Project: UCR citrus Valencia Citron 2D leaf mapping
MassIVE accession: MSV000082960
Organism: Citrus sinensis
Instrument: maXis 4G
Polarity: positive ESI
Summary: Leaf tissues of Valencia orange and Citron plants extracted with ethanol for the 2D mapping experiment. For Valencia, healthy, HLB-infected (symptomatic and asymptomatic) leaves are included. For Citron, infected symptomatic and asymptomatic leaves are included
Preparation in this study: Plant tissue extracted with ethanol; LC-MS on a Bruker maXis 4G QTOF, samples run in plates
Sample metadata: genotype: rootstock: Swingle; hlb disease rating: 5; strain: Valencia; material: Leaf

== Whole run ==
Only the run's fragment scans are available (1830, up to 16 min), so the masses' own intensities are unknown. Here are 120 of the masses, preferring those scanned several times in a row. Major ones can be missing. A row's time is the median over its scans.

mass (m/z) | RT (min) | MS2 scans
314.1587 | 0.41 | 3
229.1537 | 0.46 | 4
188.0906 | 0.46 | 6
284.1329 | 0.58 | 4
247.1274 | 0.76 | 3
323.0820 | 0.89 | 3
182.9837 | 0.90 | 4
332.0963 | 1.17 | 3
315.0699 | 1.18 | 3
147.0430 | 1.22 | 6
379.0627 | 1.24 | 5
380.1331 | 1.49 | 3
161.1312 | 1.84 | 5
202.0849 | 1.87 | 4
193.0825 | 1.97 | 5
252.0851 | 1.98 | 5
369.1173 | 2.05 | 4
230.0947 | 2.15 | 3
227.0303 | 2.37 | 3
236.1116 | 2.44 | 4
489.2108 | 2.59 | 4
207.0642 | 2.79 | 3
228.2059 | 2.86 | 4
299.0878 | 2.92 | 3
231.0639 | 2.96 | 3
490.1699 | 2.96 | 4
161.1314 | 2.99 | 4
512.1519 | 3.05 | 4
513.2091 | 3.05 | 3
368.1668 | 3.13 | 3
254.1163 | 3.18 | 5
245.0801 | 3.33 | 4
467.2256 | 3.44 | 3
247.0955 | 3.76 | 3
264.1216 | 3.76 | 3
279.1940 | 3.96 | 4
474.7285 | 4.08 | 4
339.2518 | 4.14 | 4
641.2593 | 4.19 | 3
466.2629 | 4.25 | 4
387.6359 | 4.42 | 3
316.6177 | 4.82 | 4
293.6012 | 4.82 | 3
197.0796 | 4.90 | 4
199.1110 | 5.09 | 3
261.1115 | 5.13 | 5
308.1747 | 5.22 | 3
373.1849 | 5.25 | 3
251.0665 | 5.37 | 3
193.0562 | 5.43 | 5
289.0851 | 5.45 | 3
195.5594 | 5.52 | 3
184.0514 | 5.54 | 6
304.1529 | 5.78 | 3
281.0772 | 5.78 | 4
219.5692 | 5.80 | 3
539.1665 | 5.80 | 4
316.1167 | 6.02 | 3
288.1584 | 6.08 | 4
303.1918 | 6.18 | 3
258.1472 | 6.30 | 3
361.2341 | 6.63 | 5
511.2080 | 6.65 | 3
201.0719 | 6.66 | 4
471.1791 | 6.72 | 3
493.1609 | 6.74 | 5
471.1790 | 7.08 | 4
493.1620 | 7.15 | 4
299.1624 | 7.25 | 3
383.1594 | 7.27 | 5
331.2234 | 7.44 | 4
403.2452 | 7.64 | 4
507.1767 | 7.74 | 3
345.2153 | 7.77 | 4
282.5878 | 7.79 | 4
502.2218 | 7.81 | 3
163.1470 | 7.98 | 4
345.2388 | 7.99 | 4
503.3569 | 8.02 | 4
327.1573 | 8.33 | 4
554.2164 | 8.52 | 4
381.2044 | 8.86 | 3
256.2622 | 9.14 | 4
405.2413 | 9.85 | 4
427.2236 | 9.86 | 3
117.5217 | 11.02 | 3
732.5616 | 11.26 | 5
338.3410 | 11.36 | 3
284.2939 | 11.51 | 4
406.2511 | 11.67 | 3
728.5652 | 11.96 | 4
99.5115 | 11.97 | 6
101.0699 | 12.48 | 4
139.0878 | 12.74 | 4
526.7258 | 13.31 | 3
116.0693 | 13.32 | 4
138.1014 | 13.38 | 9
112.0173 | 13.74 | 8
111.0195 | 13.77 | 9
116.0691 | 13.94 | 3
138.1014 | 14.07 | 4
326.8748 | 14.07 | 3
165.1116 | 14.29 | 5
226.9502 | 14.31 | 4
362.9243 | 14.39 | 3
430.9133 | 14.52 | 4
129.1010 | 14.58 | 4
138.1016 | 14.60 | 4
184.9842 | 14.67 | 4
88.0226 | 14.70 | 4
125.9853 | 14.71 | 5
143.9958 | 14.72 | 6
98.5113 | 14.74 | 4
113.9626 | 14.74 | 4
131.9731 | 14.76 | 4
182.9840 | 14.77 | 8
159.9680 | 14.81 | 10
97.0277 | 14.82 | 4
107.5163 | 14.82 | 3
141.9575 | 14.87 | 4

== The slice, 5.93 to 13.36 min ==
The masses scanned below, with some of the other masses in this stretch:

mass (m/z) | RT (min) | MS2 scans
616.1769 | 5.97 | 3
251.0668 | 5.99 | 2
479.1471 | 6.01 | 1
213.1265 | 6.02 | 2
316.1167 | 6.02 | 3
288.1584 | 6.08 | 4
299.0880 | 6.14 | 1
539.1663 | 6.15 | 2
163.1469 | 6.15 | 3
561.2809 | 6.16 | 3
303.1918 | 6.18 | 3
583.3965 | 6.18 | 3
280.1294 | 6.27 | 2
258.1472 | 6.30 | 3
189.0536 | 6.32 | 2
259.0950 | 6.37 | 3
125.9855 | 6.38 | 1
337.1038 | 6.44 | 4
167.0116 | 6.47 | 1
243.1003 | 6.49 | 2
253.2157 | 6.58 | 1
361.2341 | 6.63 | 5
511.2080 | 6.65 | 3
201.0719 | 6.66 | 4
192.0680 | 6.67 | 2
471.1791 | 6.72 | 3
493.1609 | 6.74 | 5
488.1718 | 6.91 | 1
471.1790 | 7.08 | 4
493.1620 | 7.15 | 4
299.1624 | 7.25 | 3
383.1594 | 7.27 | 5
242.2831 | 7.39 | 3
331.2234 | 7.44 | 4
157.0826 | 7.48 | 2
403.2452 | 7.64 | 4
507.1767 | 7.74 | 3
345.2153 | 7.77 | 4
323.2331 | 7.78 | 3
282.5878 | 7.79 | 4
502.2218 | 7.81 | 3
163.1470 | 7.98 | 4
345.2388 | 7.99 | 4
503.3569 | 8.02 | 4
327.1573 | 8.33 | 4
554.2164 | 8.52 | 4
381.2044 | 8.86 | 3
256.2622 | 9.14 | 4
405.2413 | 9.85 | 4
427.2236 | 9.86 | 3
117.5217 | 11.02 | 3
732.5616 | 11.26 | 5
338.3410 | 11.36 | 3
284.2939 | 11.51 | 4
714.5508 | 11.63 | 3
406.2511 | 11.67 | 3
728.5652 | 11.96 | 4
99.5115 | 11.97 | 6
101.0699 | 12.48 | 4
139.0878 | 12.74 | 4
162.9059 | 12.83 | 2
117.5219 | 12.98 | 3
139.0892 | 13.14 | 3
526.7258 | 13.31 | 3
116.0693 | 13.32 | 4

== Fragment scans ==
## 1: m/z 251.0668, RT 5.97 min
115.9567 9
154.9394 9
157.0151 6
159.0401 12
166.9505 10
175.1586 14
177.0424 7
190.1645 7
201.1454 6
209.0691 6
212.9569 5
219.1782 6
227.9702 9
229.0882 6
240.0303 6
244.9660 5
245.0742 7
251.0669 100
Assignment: Composition C14H12NaO3+; not identified further. Another ion of the same compound would help confirm this.

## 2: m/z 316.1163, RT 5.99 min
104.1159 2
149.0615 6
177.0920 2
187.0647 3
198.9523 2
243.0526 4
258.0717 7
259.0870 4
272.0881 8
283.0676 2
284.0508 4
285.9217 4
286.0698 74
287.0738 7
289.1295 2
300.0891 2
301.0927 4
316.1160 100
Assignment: Likely formula C17H17NO5 ([M+H]+, ion C17H18NO5+). A better scan would help confirm this.
Fragment ions:
  m/z 272.0881 C15H14NO4+ loss of C2H4O
  m/z 286.0698 C15H12NO5+ loss of C2H6
  m/z 316.1160 C17H18NO5+ precursor

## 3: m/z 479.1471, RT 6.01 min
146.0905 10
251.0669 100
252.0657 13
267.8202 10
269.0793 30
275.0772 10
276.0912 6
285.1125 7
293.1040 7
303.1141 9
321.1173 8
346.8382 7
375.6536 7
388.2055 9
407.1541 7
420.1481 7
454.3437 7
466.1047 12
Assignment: Composition C28H24NaO6+; not identified further. A better scan would help confirm this.
Fragment ions:
  m/z 269.0793 C16H13O4+
  m/z 285.1125 C17H17O4+

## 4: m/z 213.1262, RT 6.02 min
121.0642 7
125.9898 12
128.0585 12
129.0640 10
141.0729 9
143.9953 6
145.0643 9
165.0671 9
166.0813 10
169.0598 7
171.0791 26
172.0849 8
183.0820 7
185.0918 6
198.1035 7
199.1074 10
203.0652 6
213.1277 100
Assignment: Composition C15H17O+; not identified further.

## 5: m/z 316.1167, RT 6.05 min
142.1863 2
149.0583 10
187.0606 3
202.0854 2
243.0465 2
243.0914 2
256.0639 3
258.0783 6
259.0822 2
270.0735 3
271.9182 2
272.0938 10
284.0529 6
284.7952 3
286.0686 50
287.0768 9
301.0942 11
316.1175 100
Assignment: Likely formula C17H17NO5 ([M+H]+, ion C17H18NO5+). Likely class: Quinolines and derivatives.
Fragment ions:
  m/z 149.0583 C9H9O2+
  m/z 202.0854 C12H12NO2+
  m/z 270.0735 C15H12NO4+ loss of C2H6O
  m/z 286.0686 C15H12NO5+ loss of C2H6
  m/z 316.1175 C17H18NO5+ precursor

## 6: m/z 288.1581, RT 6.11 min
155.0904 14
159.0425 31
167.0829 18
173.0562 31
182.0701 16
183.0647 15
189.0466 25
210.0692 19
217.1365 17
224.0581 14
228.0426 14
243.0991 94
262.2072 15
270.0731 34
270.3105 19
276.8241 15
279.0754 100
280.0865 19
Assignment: Tentative composition C17H22NO3+.

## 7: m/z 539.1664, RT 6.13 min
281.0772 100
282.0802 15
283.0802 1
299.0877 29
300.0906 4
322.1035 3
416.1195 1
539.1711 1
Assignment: Composition C30H28NaO8+; not identified further.

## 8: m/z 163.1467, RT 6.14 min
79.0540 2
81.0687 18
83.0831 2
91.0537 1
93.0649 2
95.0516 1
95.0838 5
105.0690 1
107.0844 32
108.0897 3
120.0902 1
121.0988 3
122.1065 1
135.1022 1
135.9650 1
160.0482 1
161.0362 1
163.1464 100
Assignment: Composition C12H19+; not identified further.
Fragment ions:
  m/z 79.0540 C6H7+ loss of C6H12
  m/z 81.0687 C6H9+ loss of C6H10
  m/z 91.0537 C7H7+ loss of C5H12
  m/z 95.0838 C7H11+ loss of C5H8
  m/z 107.0844 C8H11+ loss of C4H8
  m/z 163.1464 C12H19+ precursor

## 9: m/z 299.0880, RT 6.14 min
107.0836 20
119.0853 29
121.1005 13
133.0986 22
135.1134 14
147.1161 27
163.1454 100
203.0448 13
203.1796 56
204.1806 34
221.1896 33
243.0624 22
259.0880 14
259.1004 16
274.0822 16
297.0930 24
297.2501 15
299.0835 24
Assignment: Tentative composition C15H16NaO5+. A better scan would help confirm this. Some main peaks are unassigned, so the spectrum may be mixed.

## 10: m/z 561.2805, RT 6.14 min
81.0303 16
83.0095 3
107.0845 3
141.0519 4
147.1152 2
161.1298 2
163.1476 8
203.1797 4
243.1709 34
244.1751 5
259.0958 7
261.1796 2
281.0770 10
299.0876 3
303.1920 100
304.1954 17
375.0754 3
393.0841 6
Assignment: Tentative composition C32H42NaO7+.
Fragment ions:
  m/z 81.0303 C3H6NaO+
  m/z 163.1476 C12H19+
  m/z 259.0958 C15H15O4+

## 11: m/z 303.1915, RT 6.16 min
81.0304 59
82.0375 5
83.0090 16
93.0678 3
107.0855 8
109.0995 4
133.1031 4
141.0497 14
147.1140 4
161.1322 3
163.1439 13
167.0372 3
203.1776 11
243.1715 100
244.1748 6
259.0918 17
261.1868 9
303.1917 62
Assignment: Likely formula C17H28O3 ([M+Na]+, ion C17H28NaO3+).
Fragment ions:
  m/z 81.0304 C3H6NaO+
  m/z 83.0090 C2H4NaO2+
  m/z 107.0855 C8H11+
  m/z 203.1776 C15H23+
  m/z 303.1917 C17H28NaO3+ precursor

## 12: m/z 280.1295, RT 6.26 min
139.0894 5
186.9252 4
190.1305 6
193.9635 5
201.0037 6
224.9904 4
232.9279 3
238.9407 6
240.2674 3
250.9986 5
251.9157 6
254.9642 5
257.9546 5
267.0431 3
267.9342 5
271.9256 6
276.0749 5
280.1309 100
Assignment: Composition C16H19NNaO2+; not identified further. Another ion of the same compound would help confirm this.

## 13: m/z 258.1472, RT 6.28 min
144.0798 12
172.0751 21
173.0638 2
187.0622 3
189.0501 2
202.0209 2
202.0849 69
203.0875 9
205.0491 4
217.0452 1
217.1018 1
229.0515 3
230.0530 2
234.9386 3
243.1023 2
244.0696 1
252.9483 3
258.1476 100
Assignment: Likely formula C16H19NO2 ([M+H]+, ion C16H20NO2+).
Structure candidates for C16H19NO2 [M+H]+, most likely first:
  31% 4-methoxy-1-methyl-3-(3-methylbut-2-enyl)quinolin-2-one, COc1c(CC=C(C)C)c(=O)n(C)c2ccccc12
  69% not listed
Fragment ions:
  m/z 144.0798 C10H10N+
  m/z 172.0751 C11H10NO+ loss of C5H10O
  m/z 202.0849 C12H12NO2+ loss of C4H8
  m/z 258.1476 C16H20NO2+ precursor

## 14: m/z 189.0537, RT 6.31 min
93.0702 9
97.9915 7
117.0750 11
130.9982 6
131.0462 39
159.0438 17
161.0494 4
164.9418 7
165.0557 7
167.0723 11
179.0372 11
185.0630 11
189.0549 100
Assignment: Tentative composition C11H9O3+.

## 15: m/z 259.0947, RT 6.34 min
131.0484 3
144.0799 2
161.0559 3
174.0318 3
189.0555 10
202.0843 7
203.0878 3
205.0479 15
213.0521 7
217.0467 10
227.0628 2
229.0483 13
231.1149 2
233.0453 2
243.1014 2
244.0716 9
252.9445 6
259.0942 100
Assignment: Likely formula C15H14O4 ([M+H]+, ion C15H15O4+).
Structure candidates for C15H14O4 [M+H]+, most likely first:
  43% Ptaeroxylin, CC1=CCc2c(cc3oc(C)cc(=O)c3c2O)OC1
  11% CC1=CCc2c(cc(O)c3c(=O)cc(C)oc23)OC1
  46% not listed
Fragment ions:
  m/z 131.0484 C9H7O+
  m/z 205.0479 C11H9O4+ loss of C4H6
  m/z 213.0521 C13H9O3+ loss of C2H6O
  m/z 217.0467 C12H9O4+ loss of C3H6
  m/z 229.0483 C13H9O4+ loss of C2H6
  m/z 259.0942 C15H15O4+ precursor

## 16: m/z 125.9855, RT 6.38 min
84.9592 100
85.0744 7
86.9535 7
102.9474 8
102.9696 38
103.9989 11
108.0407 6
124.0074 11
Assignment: Probably not a sample metabolite as such: calcium adduct ion, CaC3H4NO2+.

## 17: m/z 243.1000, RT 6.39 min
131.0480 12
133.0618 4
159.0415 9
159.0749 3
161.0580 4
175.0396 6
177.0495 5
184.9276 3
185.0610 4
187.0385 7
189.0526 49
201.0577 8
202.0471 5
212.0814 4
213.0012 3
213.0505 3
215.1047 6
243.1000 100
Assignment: Composition C15H15O3+; not identified further. A better scan would help confirm this.
Structure candidates for C15H14O3 [M+H]+, most likely first:
  12% C=C(C)C1Cc2c(ccc3c(=O)cc(C)oc23)O1
  7% C=C(C)C1Cc2c(ccc3oc(C)cc(=O)c23)O1
  7% C=C(C)C1Cc2cc3oc(C)cc(=O)c3cc2O1
  5% C=C(C)C1Cc2ccc3oc(C)cc(=O)c3c2O1
  69% not listed
Fragment ions:
  m/z 131.0480 C9H7O+
  m/z 159.0415 C10H7O2+ loss of C5H8O
  m/z 161.0580 C10H9O2+ loss of C5H6O
  m/z 187.0385 C11H7O3+ loss of C4H8
  m/z 189.0526 C11H9O3+ loss of C4H6
  m/z 215.1047 C14H15O2+ loss of CO
  m/z 243.1000 C15H15O3+ precursor

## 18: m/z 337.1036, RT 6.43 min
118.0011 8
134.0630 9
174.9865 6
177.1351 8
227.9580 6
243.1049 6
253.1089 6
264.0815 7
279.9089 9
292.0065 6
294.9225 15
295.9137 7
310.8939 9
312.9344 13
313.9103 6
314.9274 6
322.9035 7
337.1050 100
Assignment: Tentative composition C18H18NaO5+. Another ion of the same compound would help confirm this.

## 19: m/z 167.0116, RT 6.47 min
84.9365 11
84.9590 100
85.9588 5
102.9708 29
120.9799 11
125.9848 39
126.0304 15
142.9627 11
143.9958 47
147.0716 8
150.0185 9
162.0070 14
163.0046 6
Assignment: Likely inorganic or metal-containing ion.

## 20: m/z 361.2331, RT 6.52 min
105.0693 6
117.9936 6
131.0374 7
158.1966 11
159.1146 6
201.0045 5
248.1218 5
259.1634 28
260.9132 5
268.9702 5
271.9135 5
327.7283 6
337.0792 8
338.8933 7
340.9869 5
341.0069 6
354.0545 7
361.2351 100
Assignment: Tentative composition C20H34NaO4+.

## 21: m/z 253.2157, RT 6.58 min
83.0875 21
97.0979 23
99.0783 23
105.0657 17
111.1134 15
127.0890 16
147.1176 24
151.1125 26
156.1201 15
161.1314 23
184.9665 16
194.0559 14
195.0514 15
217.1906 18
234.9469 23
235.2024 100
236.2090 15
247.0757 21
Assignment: Tentative composition C16H29O2+. Some main peaks are unassigned, so the spectrum may be mixed.

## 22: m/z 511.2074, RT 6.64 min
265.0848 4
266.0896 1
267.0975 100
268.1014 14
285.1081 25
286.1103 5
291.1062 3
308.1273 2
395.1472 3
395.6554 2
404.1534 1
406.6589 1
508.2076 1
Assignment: Tentative composition C30H32NaO6+.

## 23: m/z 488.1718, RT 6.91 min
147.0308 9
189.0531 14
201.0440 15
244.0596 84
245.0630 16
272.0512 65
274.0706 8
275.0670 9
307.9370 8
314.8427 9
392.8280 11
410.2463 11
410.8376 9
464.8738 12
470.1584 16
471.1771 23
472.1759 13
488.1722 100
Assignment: Precursor loses H2O to 470.1584. Ranked ion formulas (unconfirmed): C28H26NO7+, score 0.27; C25H30NO7S+, score 0.26.

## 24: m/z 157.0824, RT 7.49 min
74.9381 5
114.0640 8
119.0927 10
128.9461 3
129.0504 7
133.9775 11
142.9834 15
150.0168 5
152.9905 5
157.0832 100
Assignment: Precursor loses C2H4 to 129.0504. By mass alone: 114.0640 C4H8N3O+.

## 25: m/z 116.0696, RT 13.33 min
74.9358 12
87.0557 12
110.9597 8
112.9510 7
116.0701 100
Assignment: Tentative composition C5H10NO2+.

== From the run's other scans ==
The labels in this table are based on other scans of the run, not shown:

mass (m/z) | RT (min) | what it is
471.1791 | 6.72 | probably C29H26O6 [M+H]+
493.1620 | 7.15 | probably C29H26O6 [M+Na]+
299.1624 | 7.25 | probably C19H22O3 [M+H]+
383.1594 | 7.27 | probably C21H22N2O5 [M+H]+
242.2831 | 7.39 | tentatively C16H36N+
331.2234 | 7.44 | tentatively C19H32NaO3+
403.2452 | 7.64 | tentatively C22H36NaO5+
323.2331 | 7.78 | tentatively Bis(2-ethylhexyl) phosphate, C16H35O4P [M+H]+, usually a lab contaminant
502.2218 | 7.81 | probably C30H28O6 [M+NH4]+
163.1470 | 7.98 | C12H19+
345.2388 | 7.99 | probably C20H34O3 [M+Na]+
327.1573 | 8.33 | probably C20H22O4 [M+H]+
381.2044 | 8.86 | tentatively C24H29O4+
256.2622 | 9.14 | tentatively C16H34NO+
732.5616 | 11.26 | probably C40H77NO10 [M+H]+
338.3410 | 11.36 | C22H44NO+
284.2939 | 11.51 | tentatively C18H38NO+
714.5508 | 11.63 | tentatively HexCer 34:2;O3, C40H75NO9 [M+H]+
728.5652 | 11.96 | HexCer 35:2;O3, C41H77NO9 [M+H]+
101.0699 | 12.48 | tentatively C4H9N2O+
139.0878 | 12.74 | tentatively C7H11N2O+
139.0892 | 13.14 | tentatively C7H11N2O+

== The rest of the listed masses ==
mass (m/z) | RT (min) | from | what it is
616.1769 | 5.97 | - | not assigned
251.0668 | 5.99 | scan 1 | probably C14H12NaO3+
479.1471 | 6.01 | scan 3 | probably C28H24NaO6+
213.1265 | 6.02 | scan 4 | probably C15H17O+
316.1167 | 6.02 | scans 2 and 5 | probably C17H17NO5 [M+H]+
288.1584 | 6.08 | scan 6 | tentatively C17H22NO3+
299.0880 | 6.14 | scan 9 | tentatively C15H16NaO5+ (the spectrum may be mixed)
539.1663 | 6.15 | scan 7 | C30H28NaO8+
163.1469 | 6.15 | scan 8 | C12H19+
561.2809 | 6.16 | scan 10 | tentatively C32H42NaO7+
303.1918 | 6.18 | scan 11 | probably C17H28O3 [M+Na]+
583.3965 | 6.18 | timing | probably [2M+Na]+ of the molecule that gives 303.1918 (C17H28O3)
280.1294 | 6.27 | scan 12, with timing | probably [M+Na]+ of the molecule that gives 258.1472 (C16H19NO2)
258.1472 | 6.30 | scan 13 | probably C16H19NO2 [M+H]+
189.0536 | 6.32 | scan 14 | tentatively C11H9O3+
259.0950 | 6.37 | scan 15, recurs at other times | probably C15H14O4 [M+H]+ (perhaps background, or a peak's tail)
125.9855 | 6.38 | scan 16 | probably a calcium adduct ion
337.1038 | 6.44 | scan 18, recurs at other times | tentatively C18H18NaO5+ (perhaps background, or a peak's tail)
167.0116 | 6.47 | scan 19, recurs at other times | probably an inorganic or metal-containing ion (perhaps background, or a peak's tail)
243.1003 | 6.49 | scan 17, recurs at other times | probably C15H15O3+ (perhaps background, or a peak's tail)
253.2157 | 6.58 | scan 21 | tentatively C16H29O2+ (the spectrum may be mixed)
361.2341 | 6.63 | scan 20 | tentatively C20H34NaO4+
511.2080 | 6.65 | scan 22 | tentatively C30H32NaO6+
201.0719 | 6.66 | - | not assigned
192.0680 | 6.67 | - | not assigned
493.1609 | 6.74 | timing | probably [M+Na]+ of the molecule that gives 471.1791 (C29H26O6)
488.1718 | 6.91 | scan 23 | not assigned
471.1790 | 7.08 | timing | probably [M+H]+ of the molecule that gives 493.1620 (C29H26O6)
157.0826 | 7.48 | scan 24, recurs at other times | not assigned (perhaps background, or a peak's tail)
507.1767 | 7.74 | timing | probably [M+Na]+ of the molecule that gives 502.2218 (C30H28O6)
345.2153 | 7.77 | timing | probably [M+Na]+ of the molecule that gives 323.2331 (tentatively Bis(2-ethylhexyl) phosphate), usually a lab contaminant
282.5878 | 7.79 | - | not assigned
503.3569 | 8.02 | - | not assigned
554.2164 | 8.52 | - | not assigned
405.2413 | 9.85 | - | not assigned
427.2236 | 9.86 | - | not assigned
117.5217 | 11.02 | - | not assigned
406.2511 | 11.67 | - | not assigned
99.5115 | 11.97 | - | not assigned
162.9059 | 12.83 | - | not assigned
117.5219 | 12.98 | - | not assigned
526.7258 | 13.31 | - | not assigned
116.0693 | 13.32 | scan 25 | tentatively C5H10NO2+

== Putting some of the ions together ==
- At 6.18 min, 2 masses probably come from one molecule, C17H28O3: 303.1918 [M+Na]+ and 583.3965 [2M+Na]+.
- At 6.30 min, 2 masses probably come from one molecule, C16H19NO2: 258.1472 [M+H]+ and 280.1294 [M+Na]+.
- At 6.72 min, 2 masses probably come from one molecule, C29H26O6: 471.1791 [M+H]+ and 493.1609 [M+Na]+.
- At 7.15 min, 2 masses probably come from one molecule, C29H26O6: 493.1620 [M+Na]+ and 471.1790 [M+H]+.
- At 7.78 min, 2 masses probably come from one molecule, tentatively Bis(2-ethylhexyl) phosphate (C16H35O4P), usually a lab contaminant: 323.2331 [M+H]+ and 345.2153 [M+Na]+.
- At 7.81 min, 2 masses probably come from one molecule, C30H28O6: 502.2218 [M+NH4]+ and 507.1767 [M+Na]+.